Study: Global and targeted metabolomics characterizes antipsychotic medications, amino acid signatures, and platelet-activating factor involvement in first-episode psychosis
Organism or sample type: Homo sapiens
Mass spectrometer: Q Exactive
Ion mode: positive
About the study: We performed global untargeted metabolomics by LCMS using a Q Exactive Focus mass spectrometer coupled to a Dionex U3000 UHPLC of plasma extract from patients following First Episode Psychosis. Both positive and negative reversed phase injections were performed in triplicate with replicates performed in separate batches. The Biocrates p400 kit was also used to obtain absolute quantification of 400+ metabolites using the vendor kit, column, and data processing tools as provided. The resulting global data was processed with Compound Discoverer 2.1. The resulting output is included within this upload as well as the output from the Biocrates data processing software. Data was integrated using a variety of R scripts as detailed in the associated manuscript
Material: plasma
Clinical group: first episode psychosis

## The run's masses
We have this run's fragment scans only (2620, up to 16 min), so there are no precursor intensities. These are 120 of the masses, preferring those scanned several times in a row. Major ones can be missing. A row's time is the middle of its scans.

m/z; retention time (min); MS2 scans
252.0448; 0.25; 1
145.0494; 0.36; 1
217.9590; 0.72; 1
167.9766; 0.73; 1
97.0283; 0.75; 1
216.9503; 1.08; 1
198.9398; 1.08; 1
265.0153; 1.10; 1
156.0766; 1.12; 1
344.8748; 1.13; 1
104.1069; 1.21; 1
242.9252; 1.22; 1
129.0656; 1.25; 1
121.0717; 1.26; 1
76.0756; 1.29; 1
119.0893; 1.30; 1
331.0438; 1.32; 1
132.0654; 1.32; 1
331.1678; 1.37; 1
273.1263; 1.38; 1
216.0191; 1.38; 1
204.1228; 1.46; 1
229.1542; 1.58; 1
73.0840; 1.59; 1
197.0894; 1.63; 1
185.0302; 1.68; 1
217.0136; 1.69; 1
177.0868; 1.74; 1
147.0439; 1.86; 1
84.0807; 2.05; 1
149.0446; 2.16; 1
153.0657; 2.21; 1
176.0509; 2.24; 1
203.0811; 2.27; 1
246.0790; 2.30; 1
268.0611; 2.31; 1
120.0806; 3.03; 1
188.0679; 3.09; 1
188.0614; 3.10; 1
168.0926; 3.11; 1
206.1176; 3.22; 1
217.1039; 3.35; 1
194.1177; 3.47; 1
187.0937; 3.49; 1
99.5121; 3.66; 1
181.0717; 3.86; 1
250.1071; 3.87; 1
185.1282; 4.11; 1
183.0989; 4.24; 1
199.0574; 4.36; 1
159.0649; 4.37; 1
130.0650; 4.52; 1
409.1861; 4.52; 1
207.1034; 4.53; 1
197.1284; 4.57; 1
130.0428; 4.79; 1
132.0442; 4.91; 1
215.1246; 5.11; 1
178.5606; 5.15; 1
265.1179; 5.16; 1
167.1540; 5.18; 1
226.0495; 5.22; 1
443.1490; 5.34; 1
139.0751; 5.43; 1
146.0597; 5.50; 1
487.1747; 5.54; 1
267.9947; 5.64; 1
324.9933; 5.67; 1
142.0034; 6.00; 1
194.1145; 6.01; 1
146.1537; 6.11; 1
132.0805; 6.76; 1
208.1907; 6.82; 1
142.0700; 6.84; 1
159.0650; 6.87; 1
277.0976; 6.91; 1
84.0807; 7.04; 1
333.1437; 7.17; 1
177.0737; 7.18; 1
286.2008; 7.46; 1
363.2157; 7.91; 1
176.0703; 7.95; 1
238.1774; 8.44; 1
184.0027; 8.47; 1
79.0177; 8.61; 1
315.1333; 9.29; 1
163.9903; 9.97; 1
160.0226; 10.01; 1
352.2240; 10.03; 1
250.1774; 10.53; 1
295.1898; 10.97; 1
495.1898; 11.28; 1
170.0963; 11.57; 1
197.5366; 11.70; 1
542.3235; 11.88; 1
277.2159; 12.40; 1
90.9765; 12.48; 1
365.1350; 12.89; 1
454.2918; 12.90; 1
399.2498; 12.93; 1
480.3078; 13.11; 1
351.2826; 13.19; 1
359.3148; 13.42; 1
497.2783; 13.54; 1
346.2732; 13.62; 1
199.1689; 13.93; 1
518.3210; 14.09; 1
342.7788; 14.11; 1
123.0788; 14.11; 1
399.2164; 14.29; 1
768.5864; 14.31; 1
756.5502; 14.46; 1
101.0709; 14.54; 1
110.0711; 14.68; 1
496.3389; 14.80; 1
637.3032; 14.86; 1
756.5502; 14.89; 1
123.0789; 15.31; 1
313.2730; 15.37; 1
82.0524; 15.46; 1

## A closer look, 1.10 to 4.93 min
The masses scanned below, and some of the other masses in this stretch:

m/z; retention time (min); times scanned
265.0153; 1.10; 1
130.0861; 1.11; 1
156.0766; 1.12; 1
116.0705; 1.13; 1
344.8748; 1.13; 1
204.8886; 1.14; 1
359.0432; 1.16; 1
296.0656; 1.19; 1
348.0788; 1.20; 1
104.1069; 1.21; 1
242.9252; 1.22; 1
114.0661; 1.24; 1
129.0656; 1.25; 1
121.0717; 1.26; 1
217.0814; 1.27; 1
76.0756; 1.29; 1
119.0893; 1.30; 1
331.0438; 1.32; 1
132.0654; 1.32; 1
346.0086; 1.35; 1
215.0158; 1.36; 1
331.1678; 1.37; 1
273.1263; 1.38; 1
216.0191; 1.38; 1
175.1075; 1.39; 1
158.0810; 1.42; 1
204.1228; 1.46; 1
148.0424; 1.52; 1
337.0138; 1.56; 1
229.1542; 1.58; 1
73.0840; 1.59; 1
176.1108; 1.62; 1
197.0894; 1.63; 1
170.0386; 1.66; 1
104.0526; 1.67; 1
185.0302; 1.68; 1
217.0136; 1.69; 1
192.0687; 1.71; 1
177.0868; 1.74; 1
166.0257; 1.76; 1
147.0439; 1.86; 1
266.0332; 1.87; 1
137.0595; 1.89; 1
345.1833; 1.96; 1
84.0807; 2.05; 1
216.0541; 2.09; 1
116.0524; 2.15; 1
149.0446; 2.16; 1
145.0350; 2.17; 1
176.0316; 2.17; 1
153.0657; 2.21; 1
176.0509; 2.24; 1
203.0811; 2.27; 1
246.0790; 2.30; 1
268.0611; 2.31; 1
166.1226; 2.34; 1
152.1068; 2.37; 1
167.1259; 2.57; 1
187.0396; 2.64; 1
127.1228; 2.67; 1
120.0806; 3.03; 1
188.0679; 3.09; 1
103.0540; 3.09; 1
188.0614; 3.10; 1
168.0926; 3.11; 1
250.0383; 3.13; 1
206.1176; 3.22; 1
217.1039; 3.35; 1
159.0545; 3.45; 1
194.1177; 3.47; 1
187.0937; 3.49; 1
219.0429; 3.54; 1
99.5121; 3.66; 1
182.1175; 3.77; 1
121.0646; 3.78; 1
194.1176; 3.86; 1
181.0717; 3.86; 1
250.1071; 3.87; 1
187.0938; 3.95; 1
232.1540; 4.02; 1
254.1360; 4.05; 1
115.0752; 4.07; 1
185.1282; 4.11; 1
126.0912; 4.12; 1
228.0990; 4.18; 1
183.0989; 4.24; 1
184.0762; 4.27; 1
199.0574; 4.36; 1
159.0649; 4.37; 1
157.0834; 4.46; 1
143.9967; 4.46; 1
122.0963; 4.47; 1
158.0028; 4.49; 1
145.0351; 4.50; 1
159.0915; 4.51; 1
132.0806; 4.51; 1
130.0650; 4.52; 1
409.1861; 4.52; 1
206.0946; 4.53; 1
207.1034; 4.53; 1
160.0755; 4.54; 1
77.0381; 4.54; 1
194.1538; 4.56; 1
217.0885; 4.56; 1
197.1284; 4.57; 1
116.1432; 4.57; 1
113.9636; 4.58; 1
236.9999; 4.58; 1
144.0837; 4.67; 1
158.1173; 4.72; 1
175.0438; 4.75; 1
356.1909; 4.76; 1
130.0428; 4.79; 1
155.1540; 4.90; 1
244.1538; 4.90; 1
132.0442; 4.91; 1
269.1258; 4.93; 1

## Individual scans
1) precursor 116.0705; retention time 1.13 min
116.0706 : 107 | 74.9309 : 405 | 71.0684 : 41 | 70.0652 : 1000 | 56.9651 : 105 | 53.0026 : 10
C5H10NO2+; most likely C5H9NO2 as [M+H]+. No structure assigned. Confidence 0.97.
Candidates for C5H9NO2 [M+H]+, with the chance of each:
Proline, O=C(O)C1CCCN1 38%
2-amino-3-methylbut-3-enoic acid, C=C(C)C(N)C(=O)O 6%
Allylglycine, C=CCC(N)C(=O)O 5%
none of these 51%
Fragment ions:
116.0706: C5H10NO2+ (precursor)
70.0652: C4H8N+

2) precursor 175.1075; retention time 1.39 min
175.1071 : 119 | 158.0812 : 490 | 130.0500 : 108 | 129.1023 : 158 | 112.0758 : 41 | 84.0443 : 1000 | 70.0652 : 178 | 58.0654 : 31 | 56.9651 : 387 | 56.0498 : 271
Likely Theanine, CCNC(=O)CCC(N)C(=O)O (C7H14N2O3, [M+H]+). Confidence 0.85. Class: Carboxylic acids and derivatives.
Candidates for C7H14N2O3 [M+H]+, with the chance of each:
Theanine, CCNC(=O)CCC(N)C(=O)O 85%
none of these 15%
Fragment ions:
175.1071: C7H15N2O3+ (precursor)
158.0812: C7H12NO3+
130.0500: C5H8NO3+
129.1023: C6H13N2O+
112.0758: C6H10NO+
84.0443: C4H6NO+
70.0652: C4H8N+
56.0498: C3H6N+

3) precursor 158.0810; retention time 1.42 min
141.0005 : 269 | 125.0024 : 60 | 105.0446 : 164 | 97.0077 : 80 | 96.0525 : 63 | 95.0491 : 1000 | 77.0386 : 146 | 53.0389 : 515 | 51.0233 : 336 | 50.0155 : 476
Appears at about the same time as scan 2, and together they fit one molecule, C7H14N2O3, as [M+H]+ there and [M+H-NH3]+ here. The ion is then C7H12NO3+.
Fragment ions:
95.0491: C6H7O+
77.0386: C6H5+
53.0389: C4H5+
51.0233: C4H3+
50.0155: C4H2+•

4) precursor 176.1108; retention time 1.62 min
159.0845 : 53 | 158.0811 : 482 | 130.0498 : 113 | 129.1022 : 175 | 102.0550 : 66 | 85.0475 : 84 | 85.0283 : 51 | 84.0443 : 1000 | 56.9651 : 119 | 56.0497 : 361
[M+H]+ of C7H14N2O3; best candidate, uncertain: Theanine, CCNC(=O)CCC(N)C(=O)O. Confidence 0.69. Class: Carboxylic acids and derivatives. The selected precursor is its M+1 isotope peak.

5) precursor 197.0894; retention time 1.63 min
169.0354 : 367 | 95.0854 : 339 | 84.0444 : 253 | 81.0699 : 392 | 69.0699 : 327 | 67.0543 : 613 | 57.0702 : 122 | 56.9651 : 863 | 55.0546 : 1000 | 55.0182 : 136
Likely Theanine, CCNC(=O)CCC(N)C(=O)O (C7H14N2O3, [M+Na]+). This ion alone may not settle the call. Confidence 0.71.
Fragment ions:
95.0854: C7H11+
84.0444: C4H6NO+
81.0699: C6H9+
69.0699: C5H9+
67.0543: C5H7+
57.0702: C4H9+
55.0546: C4H7+
55.0182: C3H3O+

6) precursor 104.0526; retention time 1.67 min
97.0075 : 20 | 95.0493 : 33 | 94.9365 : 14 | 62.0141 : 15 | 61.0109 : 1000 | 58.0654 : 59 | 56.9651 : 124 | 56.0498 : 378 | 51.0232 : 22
C4H10NS+; most likely C4H9NS as [M+H]+. No structure assigned. Confidence 0.97.
Candidates for C4H9NS [M+H]+, with the chance of each:
CSCCC=N (in silico) 15%
1-(methylsulfanylmethyl)aziridine, CSCN1CC1 8%
N-(methylsulfanylmethyl)ethenamine, C=CNCSC 7%
none of these 70%
Fragment ions:
61.0109: C2H5S+
58.0654: C3H8N+
56.0498: C3H6N+

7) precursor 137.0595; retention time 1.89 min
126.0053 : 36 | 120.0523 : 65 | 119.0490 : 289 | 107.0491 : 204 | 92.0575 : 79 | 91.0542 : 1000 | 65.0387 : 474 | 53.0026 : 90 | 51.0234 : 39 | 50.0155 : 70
C8H9O2+; most likely C8H8O2 as [M+H]+. No structure assigned. Confidence 0.80.
Candidates for C8H8O2 [M+H]+, with the chance of each:
3,4-Dihydroxystyrene, C=Cc1ccc(O)c(O)c1 16%
2-hydroxy-3-methylcyclohepta-2,4,6-trien-1-one, Cc1ccccc(=O)c1O 4%
2'-Hydroxyacetophenone, CC(=O)c1ccccc1O 3%
Phenylacetic acid, O=C(O)Cc1ccccc1 3%
none of these 74%
Fragment ions:
119.0490: C8H7O+
107.0491: C7H7O+
91.0542: C7H7+
65.0387: C5H5+
53.0026: C3HO+

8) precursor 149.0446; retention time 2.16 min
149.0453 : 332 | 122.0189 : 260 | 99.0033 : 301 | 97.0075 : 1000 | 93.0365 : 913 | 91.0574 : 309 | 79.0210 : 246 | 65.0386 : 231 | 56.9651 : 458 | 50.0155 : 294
Ion formula probably C6H5N4O+. This ion alone may not settle the call. Much of the strong signal is not assigned to this ion.

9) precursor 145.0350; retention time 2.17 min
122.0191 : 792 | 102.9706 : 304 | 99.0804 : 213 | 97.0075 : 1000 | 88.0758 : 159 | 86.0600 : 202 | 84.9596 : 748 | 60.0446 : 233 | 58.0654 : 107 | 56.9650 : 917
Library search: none. No confident formula.

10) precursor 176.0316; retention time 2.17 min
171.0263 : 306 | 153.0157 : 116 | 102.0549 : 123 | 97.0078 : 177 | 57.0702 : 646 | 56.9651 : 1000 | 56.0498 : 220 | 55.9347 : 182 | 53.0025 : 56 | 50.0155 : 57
Ion formula probably C7H7NNaO3+. This ion alone may not settle the call. Much of the strong signal is not assigned to this ion.

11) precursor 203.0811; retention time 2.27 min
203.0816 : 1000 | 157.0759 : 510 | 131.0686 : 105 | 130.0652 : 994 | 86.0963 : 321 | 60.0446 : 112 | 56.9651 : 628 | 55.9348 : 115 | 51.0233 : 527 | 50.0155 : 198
Ion formula C11H11N2O2+; adduct and structure open. Confidence 0.96.
Fragment ions:
203.0816: C11H11N2O2+ (precursor)
157.0759: C10H9N2+
130.0652: C9H8N+
60.0446: C2H6NO+
51.0233: C4H3+
50.0155: C4H2+•

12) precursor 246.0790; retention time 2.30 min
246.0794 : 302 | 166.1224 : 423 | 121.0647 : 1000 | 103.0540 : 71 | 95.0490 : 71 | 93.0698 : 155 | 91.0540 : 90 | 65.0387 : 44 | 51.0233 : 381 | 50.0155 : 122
C10H16NO4S+; most likely C10H15NO4S as [M+H]+. No structure assigned. Confidence 0.93.
Candidates for C10H15NO4S [M+H]+, with the chance of each:
CN(C)CCc1ccc(OS(=O)(=O)O)cc1 (in silico) 22%
none of these 78%
Fragment ions:
246.0794: C10H16NO4S+ (precursor)
166.1224: C10H16NO+
121.0647: C8H9O+
103.0540: C8H7+
95.0490: C6H7O+
93.0698: C7H9+
91.0540: C7H7+
65.0387: C5H5+
51.0233: C4H3+
50.0155: C4H2+•

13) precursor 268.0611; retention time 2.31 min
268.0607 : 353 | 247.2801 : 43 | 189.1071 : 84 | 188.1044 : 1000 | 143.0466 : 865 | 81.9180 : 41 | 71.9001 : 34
Appears at about the same time as scan 12, and the two masses fit one molecule, C10H15NO4S, as [M+H]+ there and [M+Na]+ here. That would make the ion C10H15NNaO4S+.
Fragment ions:
268.0607: C10H15NNaO4S+ (precursor)
188.1044: C10H15NNaO+
143.0466: C8H8NaO+

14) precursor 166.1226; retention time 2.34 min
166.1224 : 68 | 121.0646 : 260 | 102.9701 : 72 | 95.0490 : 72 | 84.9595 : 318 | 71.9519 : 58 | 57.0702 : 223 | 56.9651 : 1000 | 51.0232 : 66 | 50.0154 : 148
Ion formula probably C10H16NO+. Much of the strong signal is not assigned to this ion.

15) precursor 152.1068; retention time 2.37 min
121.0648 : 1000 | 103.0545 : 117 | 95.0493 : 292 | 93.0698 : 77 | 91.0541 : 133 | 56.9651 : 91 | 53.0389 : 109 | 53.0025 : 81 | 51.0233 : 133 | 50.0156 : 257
Ion formula C9H14NO+; adduct and structure open. Confidence 0.99.
Fragment ions:
121.0648: C8H9O+
103.0545: C8H7+
95.0493: C6H7O+
93.0698: C7H9+
91.0541: C7H7+
53.0389: C4H5+
53.0025: C3HO+
51.0233: C4H3+
50.0156: C4H2+•

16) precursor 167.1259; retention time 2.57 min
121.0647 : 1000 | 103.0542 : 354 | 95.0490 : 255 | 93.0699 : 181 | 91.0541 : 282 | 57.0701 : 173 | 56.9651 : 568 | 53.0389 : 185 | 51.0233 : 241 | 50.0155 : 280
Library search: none. No confident formula.

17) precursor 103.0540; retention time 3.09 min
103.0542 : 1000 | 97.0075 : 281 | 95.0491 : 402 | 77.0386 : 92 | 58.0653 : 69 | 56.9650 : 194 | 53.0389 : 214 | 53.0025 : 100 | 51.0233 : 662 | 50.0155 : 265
Ion formula C8H7+; adduct and structure open. Confidence 0.98.
Fragment ions:
103.0542: C8H7+ (precursor)
77.0386: C6H5+
53.0389: C4H5+
51.0233: C4H3+
50.0155: C4H2+•

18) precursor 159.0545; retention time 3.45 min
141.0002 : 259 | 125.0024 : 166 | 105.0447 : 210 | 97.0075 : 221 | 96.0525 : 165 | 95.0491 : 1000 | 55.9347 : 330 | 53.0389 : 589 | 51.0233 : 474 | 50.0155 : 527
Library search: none. Candidate ion formulas, none certain: C9H7N2O+, score 0.41. Small ions: 105.0447 C6H5N2+, 95.0491 C6H7O+, 53.0389 C4H5+, 51.0233 C4H3+.

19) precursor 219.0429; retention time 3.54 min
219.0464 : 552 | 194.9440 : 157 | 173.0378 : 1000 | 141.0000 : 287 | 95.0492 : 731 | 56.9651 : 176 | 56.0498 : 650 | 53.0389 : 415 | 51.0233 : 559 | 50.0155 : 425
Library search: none. Candidate ion formulas, none certain: C7H11N2O4S+, score 0.83. Top candidate: [M+H]+ of C7H10N2O4S. If C7H11N2O4S+: fragments: 173.0378 C6H9N2O2S+, 141.0000 C6H5O2S+, 95.0492 C6H7O+, 56.0498 C3H6N+, 53.0389 C4H5+, 51.0233 C4H3+. Precursor loses CH2O2 to 173.0378.

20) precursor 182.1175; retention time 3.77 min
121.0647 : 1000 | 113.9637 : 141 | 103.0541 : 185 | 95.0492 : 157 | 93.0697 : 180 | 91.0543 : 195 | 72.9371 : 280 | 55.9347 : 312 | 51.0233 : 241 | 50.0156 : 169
Ion formula C10H16NO2+; adduct and structure open. Confidence 0.99.
Fragment ions:
121.0647: C8H9O+
103.0541: C8H7+
95.0492: C6H7O+
93.0697: C7H9+
91.0543: C7H7+
51.0233: C4H3+
50.0156: C4H2+•

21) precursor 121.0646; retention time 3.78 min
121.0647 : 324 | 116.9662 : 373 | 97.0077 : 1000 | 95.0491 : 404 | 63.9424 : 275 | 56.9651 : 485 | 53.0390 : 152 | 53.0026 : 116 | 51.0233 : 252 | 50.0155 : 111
Ion formula C8H9O+; adduct and structure open. Possibly formed in the source. Much of the strong signal is not assigned to this ion.

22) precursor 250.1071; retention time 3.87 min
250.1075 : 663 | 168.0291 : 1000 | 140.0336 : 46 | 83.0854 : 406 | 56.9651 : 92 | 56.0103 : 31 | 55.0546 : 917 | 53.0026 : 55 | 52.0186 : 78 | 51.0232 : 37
Ion formula probably C13H16NO4+. Confidence 0.59.
Fragment ions:
250.1075: C13H16NO4+ (precursor)
168.0291: C7H6NO4+
140.0336: C6H6NO3+
83.0854: C6H11+
55.0546: C4H7+
53.0026: C3HO+
52.0186: C3H2N+

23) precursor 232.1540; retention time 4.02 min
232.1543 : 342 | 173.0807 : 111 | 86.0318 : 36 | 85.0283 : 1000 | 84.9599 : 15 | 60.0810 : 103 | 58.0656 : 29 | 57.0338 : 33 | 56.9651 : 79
[M+H]+ of CAR 4:0, C11H21NO4 (rule-based lipid annotation). Branching and the place of the chain on the backbone are not determined.
Fragment ions:
232.1543: C11H22NO4+ (precursor)
173.0807: C8H13O4+
85.0283: C4H5O2+
60.0810: C3H10N+

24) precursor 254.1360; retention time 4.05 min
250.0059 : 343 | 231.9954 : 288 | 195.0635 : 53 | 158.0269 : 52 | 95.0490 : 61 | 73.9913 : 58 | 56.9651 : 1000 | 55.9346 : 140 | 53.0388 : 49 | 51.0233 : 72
Elutes with scan 23, and together they fit one molecule, C11H21NO4, as [M+H]+ there and [M+Na]+ here. The ion is then C11H21NNaO4+.

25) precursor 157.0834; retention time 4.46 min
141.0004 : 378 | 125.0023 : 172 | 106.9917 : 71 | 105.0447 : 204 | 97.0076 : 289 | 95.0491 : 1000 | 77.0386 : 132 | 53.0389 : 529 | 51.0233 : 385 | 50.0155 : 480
Ion formula probably C6H14NaO3+. The call may need more than this one scan.

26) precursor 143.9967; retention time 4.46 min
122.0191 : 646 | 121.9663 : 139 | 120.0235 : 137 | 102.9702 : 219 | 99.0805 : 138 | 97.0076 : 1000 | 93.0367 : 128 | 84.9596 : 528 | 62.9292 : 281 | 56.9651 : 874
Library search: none. No confident formula.

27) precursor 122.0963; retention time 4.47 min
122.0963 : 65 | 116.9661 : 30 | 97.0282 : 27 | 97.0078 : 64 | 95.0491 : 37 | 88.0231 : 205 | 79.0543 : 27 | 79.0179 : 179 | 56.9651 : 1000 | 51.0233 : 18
Ion formula probably C8H12N+. This scan alone may not settle the call. Much of the strong signal is not assigned to this ion.

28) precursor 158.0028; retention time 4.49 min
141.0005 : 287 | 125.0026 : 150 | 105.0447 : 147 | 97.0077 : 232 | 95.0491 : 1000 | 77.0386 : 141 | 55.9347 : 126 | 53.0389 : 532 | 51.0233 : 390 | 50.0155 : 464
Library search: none. No confident formula.

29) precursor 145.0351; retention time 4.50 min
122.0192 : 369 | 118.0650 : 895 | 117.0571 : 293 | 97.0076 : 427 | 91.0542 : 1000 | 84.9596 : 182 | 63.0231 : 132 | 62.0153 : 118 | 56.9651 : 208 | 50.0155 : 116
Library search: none. No confident formula.

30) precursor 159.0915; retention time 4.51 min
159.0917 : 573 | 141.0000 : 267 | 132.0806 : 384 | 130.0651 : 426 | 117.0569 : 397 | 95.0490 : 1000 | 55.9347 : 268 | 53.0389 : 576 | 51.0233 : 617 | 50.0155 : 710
Ion formula C10H11N2+; adduct and structure open. This ion alone may not settle the call. Confidence 0.97.
Fragment ions:
159.0917: C10H11N2+ (precursor)
132.0806: C9H10N+
130.0651: C9H8N+
117.0569: C8H7N+•
53.0389: C4H5+
51.0233: C4H3+
50.0155: C4H2+•

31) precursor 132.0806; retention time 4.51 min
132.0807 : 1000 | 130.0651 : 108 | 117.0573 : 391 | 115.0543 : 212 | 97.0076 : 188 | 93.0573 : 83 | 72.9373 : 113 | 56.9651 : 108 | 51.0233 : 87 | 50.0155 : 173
Ion formula C9H10N+; adduct and structure open. Confidence 1.00.
Fragment ions:
132.0807: C9H10N+ (precursor)
117.0573: C8H7N+•
115.0543: C9H7+
93.0573: C6H7N+•
51.0233: C4H3+
50.0155: C4H2+•

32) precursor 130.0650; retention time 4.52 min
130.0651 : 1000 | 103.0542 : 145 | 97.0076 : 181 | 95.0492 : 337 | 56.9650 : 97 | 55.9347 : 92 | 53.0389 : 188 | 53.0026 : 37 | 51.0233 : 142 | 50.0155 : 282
Ion formula C9H8N+; adduct and structure open.

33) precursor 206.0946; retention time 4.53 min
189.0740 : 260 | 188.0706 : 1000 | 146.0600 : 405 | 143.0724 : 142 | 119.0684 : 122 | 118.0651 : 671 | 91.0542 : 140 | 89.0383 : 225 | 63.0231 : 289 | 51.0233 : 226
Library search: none. No confident formula. Small ions: 118.0651 C8H8N+, 91.0542 C7H7+, 89.0383 C7H5+, 63.0231 C5H3+, 51.0233 C4H3+.

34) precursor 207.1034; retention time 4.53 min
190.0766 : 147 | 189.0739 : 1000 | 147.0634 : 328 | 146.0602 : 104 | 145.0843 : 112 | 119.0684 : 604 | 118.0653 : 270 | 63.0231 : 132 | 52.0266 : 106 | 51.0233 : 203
Ion formula probably C11H13N2O2+. The selected precursor is its M+2 isotope peak.

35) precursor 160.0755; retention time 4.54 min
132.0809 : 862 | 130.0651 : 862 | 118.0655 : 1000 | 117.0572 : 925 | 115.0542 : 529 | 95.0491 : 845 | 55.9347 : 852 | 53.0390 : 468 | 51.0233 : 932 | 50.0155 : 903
C10H10NO+; most likely C10H9NO as [M+H]+. No structure assigned. Confidence 0.94.
Candidates for C10H9NO [M+H]+, with the chance of each:
Indole-3-acetaldehyde, O=CCc1c[nH]c2ccccc12 12%
none of these 88%
Fragment ions:
132.0809: C9H10N+
130.0651: C9H8N+
118.0655: C8H8N+
117.0572: C8H7N+•
115.0542: C9H7+
95.0491: C6H7O+
53.0390: C4H5+
51.0233: C4H3+
50.0155: C4H2+•

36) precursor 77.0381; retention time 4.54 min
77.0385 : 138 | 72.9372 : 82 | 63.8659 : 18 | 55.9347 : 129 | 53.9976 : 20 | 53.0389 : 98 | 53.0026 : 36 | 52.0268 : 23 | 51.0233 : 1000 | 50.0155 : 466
[M+H-H2O]+ of C6H6O; best candidate, uncertain: Phenol, Oc1ccccc1. Confidence 0.68.
Candidates for C6H6O [M+H-H2O]+, with the chance of each:
Phenol, Oc1ccccc1 68%
none of these 32%
Fragment ions:
77.0385: C6H5+ (precursor)
51.0233: C4H3+
50.0155: C4H2+•

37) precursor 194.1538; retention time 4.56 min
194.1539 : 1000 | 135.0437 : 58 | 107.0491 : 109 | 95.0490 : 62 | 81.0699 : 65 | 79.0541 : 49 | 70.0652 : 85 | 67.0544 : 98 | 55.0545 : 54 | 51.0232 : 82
Ion formula probably C12H20NO+. Confidence 0.75.
Fragment ions:
194.1539: C12H20NO+ (precursor)
107.0491: C7H7O+
95.0490: C6H7O+
81.0699: C6H9+
79.0541: C6H7+
70.0652: C4H8N+
67.0544: C5H7+
55.0545: C4H7+
51.0232: C4H3+

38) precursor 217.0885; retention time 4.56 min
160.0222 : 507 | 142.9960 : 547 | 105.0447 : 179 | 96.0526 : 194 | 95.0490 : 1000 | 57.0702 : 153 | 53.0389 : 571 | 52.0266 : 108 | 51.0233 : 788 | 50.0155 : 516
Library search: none. Candidate ion formulas, none certain: C10H17O3S+, score 0.20. Small ions: 95.0490 C6H7O+, 57.0702 C4H9+, 53.0389 C4H5+, 51.0233 C4H3+.

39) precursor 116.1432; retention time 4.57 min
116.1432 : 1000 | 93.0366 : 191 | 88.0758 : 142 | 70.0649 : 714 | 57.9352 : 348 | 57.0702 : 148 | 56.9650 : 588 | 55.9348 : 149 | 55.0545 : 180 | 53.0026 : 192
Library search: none. No confident formula. Precursor loses C3H9N to 57.0702. Small ions: 57.0702 C4H9+.

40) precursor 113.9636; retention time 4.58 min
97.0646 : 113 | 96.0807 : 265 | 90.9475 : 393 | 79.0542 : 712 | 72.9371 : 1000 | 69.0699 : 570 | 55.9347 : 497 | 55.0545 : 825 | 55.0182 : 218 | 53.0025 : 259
Likely iron adduct ion: FeC2H4NO+. Confidence 0.93.

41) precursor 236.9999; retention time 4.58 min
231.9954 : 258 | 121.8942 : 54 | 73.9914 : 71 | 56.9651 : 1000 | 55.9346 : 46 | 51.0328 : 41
Reads as inorganic or metal-containing ion. Confidence 0.80.

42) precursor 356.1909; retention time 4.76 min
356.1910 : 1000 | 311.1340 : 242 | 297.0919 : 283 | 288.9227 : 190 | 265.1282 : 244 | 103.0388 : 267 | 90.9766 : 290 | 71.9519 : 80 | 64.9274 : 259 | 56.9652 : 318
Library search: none. No confident formula. Precursor loses C2H7N to 311.1340, C3H9NO2 to 265.1282. Small ions: 103.0388 C4H7O3+.

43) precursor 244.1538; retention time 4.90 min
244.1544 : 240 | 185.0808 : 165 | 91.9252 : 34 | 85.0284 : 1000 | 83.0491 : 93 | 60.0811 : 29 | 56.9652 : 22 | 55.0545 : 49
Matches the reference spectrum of CAR 5:1: C12H22NO4, ion [M]+.
Fragment ions:
244.1544: C12H22NO4+ (precursor)
185.0808: C9H13O4+
85.0284: C4H5O2+
83.0491: C5H7O+
60.0811: C3H10N+
55.0545: C4H7+

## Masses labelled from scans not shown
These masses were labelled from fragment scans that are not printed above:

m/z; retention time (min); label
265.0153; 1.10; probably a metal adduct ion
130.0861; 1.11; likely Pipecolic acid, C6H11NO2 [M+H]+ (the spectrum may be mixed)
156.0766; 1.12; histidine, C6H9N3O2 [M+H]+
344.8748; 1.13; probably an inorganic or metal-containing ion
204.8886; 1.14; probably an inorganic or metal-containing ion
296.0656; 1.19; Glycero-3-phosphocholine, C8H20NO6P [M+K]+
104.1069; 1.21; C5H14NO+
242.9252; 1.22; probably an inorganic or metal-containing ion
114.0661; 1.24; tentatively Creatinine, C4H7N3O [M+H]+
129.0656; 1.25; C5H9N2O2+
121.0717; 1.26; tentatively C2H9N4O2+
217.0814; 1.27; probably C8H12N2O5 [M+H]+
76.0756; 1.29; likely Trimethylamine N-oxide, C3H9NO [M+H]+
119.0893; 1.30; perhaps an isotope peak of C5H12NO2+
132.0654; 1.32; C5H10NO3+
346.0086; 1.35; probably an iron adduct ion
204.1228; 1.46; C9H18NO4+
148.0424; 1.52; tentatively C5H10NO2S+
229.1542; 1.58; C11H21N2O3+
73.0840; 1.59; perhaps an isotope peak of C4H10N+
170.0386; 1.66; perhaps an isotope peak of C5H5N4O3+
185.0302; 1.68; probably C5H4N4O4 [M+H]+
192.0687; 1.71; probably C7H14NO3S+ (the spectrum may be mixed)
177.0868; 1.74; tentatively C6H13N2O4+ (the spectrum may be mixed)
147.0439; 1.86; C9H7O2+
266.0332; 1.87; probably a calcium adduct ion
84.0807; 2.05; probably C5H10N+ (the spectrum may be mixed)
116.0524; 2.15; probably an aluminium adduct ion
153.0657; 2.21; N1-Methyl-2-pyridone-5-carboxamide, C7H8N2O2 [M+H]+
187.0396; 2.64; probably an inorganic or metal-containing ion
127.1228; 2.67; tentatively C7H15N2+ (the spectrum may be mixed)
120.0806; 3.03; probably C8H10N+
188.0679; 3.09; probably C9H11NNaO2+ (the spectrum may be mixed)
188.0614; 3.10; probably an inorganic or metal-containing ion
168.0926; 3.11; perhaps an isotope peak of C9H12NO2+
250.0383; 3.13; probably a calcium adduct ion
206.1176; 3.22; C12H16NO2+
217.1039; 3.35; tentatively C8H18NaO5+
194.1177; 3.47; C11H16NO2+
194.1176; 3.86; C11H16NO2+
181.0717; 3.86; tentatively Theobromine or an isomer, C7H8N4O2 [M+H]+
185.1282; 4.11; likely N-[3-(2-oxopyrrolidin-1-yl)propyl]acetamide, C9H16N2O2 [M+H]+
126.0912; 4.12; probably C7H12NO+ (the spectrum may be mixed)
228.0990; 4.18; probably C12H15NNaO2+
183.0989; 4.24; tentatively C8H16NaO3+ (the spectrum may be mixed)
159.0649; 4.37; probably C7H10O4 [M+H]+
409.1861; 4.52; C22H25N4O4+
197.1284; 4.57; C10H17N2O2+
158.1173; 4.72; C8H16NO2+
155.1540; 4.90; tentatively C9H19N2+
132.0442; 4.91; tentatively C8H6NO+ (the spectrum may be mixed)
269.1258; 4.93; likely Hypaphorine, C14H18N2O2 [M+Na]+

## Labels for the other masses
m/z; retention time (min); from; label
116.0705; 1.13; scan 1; probably C5H9NO2 [M+H]+
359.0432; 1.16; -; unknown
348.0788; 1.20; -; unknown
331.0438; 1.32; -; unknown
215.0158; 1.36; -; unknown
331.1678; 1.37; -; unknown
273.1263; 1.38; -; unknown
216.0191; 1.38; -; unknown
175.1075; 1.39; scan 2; likely Theanine, C7H14N2O3 [M+H]+
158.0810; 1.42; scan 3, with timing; probably [M+H-NH3]+ of the molecule that gives 175.1075 (likely Theanine)
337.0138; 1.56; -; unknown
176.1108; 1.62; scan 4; perhaps an isotope peak of C7H15N2O3+
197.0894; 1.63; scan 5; likely Theanine, C7H14N2O3 [M+Na]+
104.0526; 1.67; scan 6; probably C4H9NS [M+H]+
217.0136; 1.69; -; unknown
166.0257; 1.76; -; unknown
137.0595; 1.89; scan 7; probably C8H8O2 [M+H]+
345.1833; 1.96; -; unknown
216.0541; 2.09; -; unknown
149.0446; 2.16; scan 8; tentatively C6H5N4O+ (the spectrum may be mixed)
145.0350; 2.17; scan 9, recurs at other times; unknown (perhaps background, or a peak's tail)
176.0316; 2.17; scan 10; tentatively C7H7NNaO3+ (the spectrum may be mixed)
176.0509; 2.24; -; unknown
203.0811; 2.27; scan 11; C11H11N2O2+
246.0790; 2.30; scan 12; probably C10H15NO4S [M+H]+
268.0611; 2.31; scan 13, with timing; probably [M+Na]+ of the molecule that gives 246.0790 (C10H15NO4S)
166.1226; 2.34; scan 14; tentatively C10H16NO+ (the spectrum may be mixed)
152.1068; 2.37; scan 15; C9H14NO+
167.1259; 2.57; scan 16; unknown
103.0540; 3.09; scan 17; C8H7+
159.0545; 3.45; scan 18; unknown
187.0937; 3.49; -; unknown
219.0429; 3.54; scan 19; unknown
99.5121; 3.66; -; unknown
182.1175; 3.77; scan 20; C10H16NO2+
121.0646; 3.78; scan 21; probably C8H9O+ (the spectrum may be mixed)
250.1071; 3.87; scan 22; tentatively C13H16NO4+
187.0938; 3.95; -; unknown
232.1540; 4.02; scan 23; CAR 4:0, C11H21NO4 [M+H]+
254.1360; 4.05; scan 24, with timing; probably [M+Na]+ of the molecule that gives 232.1540 (CAR 4:0)
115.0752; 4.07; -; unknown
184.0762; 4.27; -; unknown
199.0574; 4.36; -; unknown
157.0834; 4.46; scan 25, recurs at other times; tentatively C6H14NaO3+ (perhaps background, or a peak's tail)
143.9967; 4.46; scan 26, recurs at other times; unknown (perhaps background, or a peak's tail)
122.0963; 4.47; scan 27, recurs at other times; tentatively C8H12N+ (the spectrum may be mixed) (perhaps background, or a peak's tail)
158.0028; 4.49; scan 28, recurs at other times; unknown (perhaps background, or a peak's tail)
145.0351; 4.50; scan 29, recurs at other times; unknown (perhaps background, or a peak's tail)
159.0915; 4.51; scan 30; probably C10H11N2+
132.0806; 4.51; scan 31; C9H10N+
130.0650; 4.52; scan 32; probably C9H8N+
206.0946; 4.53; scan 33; unknown
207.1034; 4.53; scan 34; perhaps an isotope peak of C11H13N2O2+
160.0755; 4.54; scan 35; probably C10H9NO [M+H]+
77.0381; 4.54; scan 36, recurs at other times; tentatively Phenol, C6H6O [M+H-H2O]+ (perhaps background, or a peak's tail)
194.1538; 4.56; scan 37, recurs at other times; tentatively C12H20NO+ (perhaps background, or a peak's tail)
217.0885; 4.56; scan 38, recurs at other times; unknown (perhaps background, or a peak's tail)
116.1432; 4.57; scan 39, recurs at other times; unknown (perhaps background, or a peak's tail)
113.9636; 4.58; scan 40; probably an iron adduct ion
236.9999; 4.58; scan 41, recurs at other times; probably an inorganic or metal-containing ion (perhaps background, or a peak's tail)
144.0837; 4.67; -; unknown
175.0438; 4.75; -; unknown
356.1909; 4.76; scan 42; unknown
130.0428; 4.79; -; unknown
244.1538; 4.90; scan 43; putatively CAR 5:1, C12H22NO4 [M]+

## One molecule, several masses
- At 1.39 min, 2 masses probably come from one molecule, likely Theanine (C7H14N2O3): 175.1075 [M+H]+ and 158.0810 [M+H-NH3]+.
- At 2.30 min, 2 masses probably come from one molecule, C10H15NO4S: 246.0790 [M+H]+ and 268.0611 [M+Na]+.
- At 4.02 min, 2 masses probably come from one molecule, CAR 4:0 (C11H21NO4): 232.1540 [M+H]+ and 254.1360 [M+Na]+.